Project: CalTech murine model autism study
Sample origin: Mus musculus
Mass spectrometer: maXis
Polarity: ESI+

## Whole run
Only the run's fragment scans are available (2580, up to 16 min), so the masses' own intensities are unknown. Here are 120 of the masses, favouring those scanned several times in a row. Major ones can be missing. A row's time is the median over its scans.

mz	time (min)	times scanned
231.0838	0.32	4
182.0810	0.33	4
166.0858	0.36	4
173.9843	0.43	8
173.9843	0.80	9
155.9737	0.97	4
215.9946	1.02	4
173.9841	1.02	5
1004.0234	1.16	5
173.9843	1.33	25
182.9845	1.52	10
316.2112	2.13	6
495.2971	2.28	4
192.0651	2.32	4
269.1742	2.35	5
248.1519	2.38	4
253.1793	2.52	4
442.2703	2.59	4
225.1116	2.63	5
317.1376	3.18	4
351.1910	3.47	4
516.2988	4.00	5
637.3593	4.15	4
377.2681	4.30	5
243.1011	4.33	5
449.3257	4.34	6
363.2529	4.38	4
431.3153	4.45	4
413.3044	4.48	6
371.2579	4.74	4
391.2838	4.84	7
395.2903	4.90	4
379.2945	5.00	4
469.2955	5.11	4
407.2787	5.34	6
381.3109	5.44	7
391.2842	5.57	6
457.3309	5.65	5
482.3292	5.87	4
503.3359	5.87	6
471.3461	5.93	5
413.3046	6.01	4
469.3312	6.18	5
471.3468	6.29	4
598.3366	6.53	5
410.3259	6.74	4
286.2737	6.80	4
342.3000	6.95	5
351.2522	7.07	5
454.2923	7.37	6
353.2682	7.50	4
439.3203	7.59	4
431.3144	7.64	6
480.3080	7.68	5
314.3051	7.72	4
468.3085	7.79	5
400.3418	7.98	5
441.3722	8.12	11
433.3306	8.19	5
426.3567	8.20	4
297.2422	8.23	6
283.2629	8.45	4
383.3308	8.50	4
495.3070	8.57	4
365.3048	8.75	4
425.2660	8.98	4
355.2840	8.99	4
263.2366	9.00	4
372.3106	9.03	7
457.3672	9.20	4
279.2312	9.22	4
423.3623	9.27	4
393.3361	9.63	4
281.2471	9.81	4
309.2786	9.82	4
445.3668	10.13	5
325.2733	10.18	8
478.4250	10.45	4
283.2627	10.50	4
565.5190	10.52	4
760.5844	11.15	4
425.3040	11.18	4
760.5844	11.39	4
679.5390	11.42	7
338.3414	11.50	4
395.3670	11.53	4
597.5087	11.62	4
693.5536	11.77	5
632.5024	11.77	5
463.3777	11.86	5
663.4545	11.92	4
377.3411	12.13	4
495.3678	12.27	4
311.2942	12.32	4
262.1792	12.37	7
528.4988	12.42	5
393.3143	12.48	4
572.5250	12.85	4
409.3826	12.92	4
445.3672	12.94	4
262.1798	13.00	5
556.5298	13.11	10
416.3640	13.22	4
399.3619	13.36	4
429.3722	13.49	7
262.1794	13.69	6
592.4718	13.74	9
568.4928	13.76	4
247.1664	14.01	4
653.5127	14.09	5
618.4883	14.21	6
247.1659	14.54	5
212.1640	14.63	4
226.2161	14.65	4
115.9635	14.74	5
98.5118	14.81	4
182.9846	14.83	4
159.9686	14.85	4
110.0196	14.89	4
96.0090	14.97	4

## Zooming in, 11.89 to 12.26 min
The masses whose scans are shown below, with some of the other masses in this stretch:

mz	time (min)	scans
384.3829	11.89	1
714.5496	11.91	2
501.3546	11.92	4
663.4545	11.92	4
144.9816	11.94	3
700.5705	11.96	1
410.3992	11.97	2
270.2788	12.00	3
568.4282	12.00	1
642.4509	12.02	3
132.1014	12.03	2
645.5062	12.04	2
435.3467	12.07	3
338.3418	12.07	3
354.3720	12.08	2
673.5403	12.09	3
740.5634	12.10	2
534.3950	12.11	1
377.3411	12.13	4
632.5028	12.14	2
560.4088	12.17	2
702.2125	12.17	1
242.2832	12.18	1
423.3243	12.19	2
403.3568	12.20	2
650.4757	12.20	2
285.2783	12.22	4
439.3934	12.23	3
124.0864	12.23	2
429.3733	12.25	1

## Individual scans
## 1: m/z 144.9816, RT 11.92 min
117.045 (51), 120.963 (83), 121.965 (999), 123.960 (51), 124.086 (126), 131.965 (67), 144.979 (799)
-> Reads as inorganic or metal-containing ion.

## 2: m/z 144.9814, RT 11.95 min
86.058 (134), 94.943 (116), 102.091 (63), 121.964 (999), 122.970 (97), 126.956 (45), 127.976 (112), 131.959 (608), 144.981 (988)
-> Reads as inorganic or metal-containing ion.

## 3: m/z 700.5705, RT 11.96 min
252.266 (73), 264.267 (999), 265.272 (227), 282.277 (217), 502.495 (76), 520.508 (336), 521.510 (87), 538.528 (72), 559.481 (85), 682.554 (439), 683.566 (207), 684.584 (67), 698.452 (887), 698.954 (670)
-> Fragments are those of a hexosylceramide. Mass fits HexCer 18:1;O2/16:0, C40H77NO8, as [M+H]+.
Peaks: m/z 264.267 C18H34N+ | m/z 502.495 C34H64NO+ | m/z 520.508 C34H66NO2+

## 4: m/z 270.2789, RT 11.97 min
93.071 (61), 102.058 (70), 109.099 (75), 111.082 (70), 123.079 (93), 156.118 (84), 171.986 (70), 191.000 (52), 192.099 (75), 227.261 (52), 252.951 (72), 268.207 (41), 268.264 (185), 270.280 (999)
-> Ion formula probably C17H36NO+. A better scan would help confirm this.

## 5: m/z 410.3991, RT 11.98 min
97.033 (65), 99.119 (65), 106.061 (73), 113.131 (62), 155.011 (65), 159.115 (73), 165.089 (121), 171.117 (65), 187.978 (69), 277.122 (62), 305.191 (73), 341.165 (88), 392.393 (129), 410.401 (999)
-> No annotation.

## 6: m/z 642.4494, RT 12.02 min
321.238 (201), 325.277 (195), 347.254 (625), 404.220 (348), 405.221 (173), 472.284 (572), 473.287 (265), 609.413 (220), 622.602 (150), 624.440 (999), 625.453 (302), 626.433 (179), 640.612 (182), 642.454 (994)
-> Candidate ion formulas, none certain: C34H64N3O6S+ 0.32.

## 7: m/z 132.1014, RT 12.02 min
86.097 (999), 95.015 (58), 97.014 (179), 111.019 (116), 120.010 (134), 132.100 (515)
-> Mass differences fit CH2O2 to 86.097.

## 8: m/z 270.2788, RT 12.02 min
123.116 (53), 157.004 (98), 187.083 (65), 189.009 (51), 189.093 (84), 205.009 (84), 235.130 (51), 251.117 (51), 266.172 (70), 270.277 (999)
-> Ion formula probably C17H36NO+.

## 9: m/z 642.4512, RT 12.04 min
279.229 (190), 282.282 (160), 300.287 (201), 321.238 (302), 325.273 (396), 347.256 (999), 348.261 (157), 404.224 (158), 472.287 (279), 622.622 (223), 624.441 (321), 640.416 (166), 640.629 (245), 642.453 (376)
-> Mass differences fit H2O to 624.441.

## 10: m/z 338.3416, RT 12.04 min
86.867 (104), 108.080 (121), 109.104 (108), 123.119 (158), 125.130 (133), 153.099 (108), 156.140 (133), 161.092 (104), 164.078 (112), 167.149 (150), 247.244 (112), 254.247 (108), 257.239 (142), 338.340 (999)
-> Ion formula probably C22H44NO+. A better scan would help confirm this.

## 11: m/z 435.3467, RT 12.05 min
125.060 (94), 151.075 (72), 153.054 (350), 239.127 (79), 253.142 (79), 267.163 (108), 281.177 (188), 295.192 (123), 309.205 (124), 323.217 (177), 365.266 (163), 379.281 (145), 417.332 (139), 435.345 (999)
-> Ion formula probably C27H47O4+.

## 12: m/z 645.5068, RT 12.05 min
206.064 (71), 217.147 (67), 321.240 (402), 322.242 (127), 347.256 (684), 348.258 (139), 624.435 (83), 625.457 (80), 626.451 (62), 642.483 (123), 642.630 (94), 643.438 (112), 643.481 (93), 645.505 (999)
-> Ion formula probably C40H69O6+.

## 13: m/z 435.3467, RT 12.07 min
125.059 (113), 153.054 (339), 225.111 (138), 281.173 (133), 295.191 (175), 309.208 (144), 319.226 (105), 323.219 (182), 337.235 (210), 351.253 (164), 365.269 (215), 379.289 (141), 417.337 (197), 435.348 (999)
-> Fragments with one fitting formula: 153.054 C8H9O3+, 125.059 C7H9O2+.

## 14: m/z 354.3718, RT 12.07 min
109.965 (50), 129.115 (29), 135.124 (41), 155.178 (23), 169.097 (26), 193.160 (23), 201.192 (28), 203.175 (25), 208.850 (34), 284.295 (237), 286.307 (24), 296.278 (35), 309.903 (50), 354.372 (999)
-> The ion is C23H48NO+. A better scan would help confirm this.

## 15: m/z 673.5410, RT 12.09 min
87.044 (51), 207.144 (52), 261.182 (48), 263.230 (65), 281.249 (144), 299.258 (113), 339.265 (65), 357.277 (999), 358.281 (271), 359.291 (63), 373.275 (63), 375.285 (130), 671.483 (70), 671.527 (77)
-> Tentatively CCCCCCCCC=CCCCCCCCC(=O)OC1CCC2(C)C(C1)CC(O)C1C2CC(O)C2(C)C(C(C)CCC(=O)O)CCC12 or a related isomer (C42H72O6, [M+H]+). A better scan would help confirm this.
Peaks: m/z 87.044 C4H7O2+ | m/z 299.258 C18H35O3+ | m/z 357.277 C24H37O2+

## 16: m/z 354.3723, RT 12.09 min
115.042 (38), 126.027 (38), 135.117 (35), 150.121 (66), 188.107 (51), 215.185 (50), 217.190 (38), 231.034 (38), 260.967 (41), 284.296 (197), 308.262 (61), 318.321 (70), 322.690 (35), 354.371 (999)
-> The ion is C23H48NO+. A better scan would help confirm this.

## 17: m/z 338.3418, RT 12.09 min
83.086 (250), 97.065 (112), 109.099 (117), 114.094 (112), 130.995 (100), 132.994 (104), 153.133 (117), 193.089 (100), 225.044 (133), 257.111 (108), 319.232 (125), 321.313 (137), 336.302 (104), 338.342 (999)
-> Ion formula probably C22H44NO+.

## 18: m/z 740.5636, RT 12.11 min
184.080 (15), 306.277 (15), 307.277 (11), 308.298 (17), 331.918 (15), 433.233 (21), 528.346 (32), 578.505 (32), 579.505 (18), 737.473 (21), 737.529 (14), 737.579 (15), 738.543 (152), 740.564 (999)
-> Ion formula probably C40H79NNaO9+. A better scan would help confirm this.

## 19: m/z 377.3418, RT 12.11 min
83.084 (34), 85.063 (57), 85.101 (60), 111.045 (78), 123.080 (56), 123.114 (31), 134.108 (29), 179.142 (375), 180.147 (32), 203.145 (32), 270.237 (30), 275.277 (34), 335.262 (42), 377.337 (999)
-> Fragments with one fitting formula: 123.080 C8H11O+, 85.101 C6H13+.

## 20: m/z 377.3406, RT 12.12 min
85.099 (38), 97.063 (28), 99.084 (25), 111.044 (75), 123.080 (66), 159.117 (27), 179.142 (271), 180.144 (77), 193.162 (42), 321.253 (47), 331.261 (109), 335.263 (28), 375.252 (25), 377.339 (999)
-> Ion formula probably C25H45O2+.
Peaks: m/z 111.044 C6H7O2+ | m/z 123.080 C8H11O+ | m/z 159.117 C12H15+ | m/z 179.142 C12H19O+ | m/z 377.339 C25H45O2+ (precursor)

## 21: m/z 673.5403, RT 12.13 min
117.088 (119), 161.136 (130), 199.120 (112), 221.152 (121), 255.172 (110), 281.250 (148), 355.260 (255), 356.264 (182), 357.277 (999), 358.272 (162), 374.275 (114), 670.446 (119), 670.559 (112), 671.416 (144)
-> Ion formula probably C42H73O6+.

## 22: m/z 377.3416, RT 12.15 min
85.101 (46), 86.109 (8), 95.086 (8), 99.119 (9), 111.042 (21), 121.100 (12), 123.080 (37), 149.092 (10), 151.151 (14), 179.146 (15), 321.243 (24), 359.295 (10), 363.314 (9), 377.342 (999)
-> Ion formula probably C25H45O2+. A better scan would help confirm this.

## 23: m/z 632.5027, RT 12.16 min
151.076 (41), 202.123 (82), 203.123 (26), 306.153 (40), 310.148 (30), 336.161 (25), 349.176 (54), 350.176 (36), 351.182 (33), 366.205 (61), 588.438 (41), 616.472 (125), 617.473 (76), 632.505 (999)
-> Not annotated.

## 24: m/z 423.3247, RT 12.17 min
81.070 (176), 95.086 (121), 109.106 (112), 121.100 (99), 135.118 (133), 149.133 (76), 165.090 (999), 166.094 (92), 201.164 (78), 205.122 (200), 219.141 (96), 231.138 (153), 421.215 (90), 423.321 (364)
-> The ion is C29H43O2+. A better scan would help confirm this.
Peaks: m/z 81.070 C6H9+ | m/z 95.086 C7H11+ | m/z 121.100 C9H13+ | m/z 149.133 C11H17+ | m/z 165.090 C10H13O2+ | m/z 205.122 C13H17O2+ | m/z 423.321 C29H43O2+ (precursor)
Structure candidates for C29H42O2 [M+H]+, most likely first: CC(C)=CCCC(C)=CC=CC(C)=CCCC1(C)CCc2c(C)c(O)c(C)c(C)c2O1 (12%) | not listed (88%)

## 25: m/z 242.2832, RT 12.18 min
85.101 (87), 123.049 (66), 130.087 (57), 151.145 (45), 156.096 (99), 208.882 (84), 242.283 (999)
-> The ion is C16H36N+. A better scan would help confirm this.

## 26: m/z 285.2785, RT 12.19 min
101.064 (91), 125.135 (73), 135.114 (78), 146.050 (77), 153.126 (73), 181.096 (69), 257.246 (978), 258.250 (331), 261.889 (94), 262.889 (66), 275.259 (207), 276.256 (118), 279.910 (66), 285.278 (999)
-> Tentatively ethyl hexadecanoate, CCCCCCCCCCCCCCCC(=O)OCC or a related isomer (C18H36O2, [M+H]+). Class: Fatty Acyls.
Peaks: m/z 153.126 C10H17O+ | m/z 257.246 C16H33O2+ loss of C2H4 | m/z 285.278 C18H37O2+ (precursor)

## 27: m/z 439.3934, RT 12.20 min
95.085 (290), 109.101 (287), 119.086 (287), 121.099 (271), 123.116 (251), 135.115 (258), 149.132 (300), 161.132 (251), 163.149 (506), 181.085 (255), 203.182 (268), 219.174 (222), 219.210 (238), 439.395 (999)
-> Fragments with one fitting formula: 161.132 C12H17+, 149.132 C11H17+, 123.116 C9H15+, 119.086 C9H11+, 109.101 C8H13+, 95.085 C7H11+.

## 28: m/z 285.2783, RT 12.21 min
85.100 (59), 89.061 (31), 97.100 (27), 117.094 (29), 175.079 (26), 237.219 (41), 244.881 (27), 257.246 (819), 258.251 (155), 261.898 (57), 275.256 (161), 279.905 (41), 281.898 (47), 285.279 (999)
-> Tentatively ethyl hexadecanoate, CCCCCCCCCCCCCCCC(=O)OCC or a related isomer (C18H36O2, [M+H]+). Class: Fatty Acyls. A better scan would help confirm this.
Peaks: m/z 85.100 C6H13+ | m/z 257.246 C16H33O2+ loss of C2H4 | m/z 285.279 C18H37O2+ (precursor)

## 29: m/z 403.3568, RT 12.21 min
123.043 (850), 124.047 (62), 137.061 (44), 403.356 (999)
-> The ion is C27H47O2+. A better scan would help confirm this.
Peaks: m/z 123.043 C7H7O2+ | m/z 403.356 C27H47O2+ (precursor)
Structure candidates for C27H46O2 [M+H]+, most likely first: icosyl benzoate, CCCCCCCCCCCCCCCCCCCCOC(=O)c1ccccc1 (12%) | 2-octyldodecyl benzoate, CCCCCCCCCCC(CCCCCCCC)COC(=O)c1ccccc1 (3%) | not listed (85%)

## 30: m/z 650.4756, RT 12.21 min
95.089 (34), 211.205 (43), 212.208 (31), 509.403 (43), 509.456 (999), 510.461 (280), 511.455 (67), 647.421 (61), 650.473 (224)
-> Lipid: PE 29:0 (C34H68NO8P, [M+H]+). Sum composition; the individual chains are not resolved.
Peaks: m/z 211.205 C14H27O+ | m/z 509.456 C32H61O4+ | m/z 650.473 C34H69NO8P+ (precursor)

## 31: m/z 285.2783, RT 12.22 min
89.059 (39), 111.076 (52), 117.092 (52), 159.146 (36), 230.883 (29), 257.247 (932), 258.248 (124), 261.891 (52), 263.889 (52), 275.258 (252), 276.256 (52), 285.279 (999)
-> Tentatively ethyl hexadecanoate, CCCCCCCCCCCCCCCC(=O)OCC or a related isomer (C18H36O2, [M+H]+). Class: Fatty Acyls. A better scan would help confirm this.
Peaks: m/z 257.247 C16H33O2+ loss of C2H4 | m/z 285.279 C18H37O2+ (precursor)

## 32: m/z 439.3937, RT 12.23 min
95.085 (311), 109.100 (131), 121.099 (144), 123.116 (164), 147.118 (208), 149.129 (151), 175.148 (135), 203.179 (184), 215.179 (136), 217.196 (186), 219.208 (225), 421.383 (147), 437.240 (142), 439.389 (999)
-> Mass differences fit H2O to 421.383. Fragments with one fitting formula: 123.116 C9H15+, 95.085 C7H11+.

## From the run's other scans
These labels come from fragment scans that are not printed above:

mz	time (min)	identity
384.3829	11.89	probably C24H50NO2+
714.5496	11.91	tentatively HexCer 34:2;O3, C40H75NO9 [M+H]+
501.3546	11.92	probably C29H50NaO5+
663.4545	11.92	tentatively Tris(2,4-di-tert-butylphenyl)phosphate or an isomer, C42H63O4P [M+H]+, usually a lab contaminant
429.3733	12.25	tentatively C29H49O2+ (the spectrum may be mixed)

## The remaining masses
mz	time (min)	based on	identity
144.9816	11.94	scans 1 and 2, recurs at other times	probably an inorganic or metal-containing ion (perhaps background, or a peak's tail)
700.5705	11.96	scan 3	HexCer 18:1;O2/16:0, C40H77NO8 [M+H]+
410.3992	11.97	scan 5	unassigned
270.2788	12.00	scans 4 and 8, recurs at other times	tentatively C17H36NO+ (perhaps background, or a peak's tail)
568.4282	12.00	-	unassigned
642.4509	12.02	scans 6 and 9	unassigned
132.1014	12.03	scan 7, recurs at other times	unassigned (perhaps background, or a peak's tail)
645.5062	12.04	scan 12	tentatively C40H69O6+
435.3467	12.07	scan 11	tentatively C27H47O4+
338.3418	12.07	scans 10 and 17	tentatively C22H44NO+
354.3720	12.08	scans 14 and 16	probably C23H48NO+
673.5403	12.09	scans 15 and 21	tentatively CCCCCCCCC=CCCCCCCCC(=O)OC1CCC2(C)C(C1)CC(O)C1C2CC(O)C2(C)C(C(C)CCC(=O)O)CCC12 or an isomer, C42H72O6 [M+H]+
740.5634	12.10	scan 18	tentatively C40H79NNaO9+
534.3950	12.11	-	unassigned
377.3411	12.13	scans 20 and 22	tentatively C25H45O2+
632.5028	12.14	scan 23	unassigned
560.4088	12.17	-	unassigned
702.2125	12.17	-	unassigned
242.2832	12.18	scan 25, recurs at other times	probably C16H36N+ (perhaps background, or a peak's tail)
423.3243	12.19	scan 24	probably C29H43O2+
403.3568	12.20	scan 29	probably C27H47O2+
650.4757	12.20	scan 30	PE 29:0, C34H68NO8P [M+H]+
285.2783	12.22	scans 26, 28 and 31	tentatively ethyl hexadecanoate or an isomer, C18H36O2 [M+H]+
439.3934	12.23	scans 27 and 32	unassigned
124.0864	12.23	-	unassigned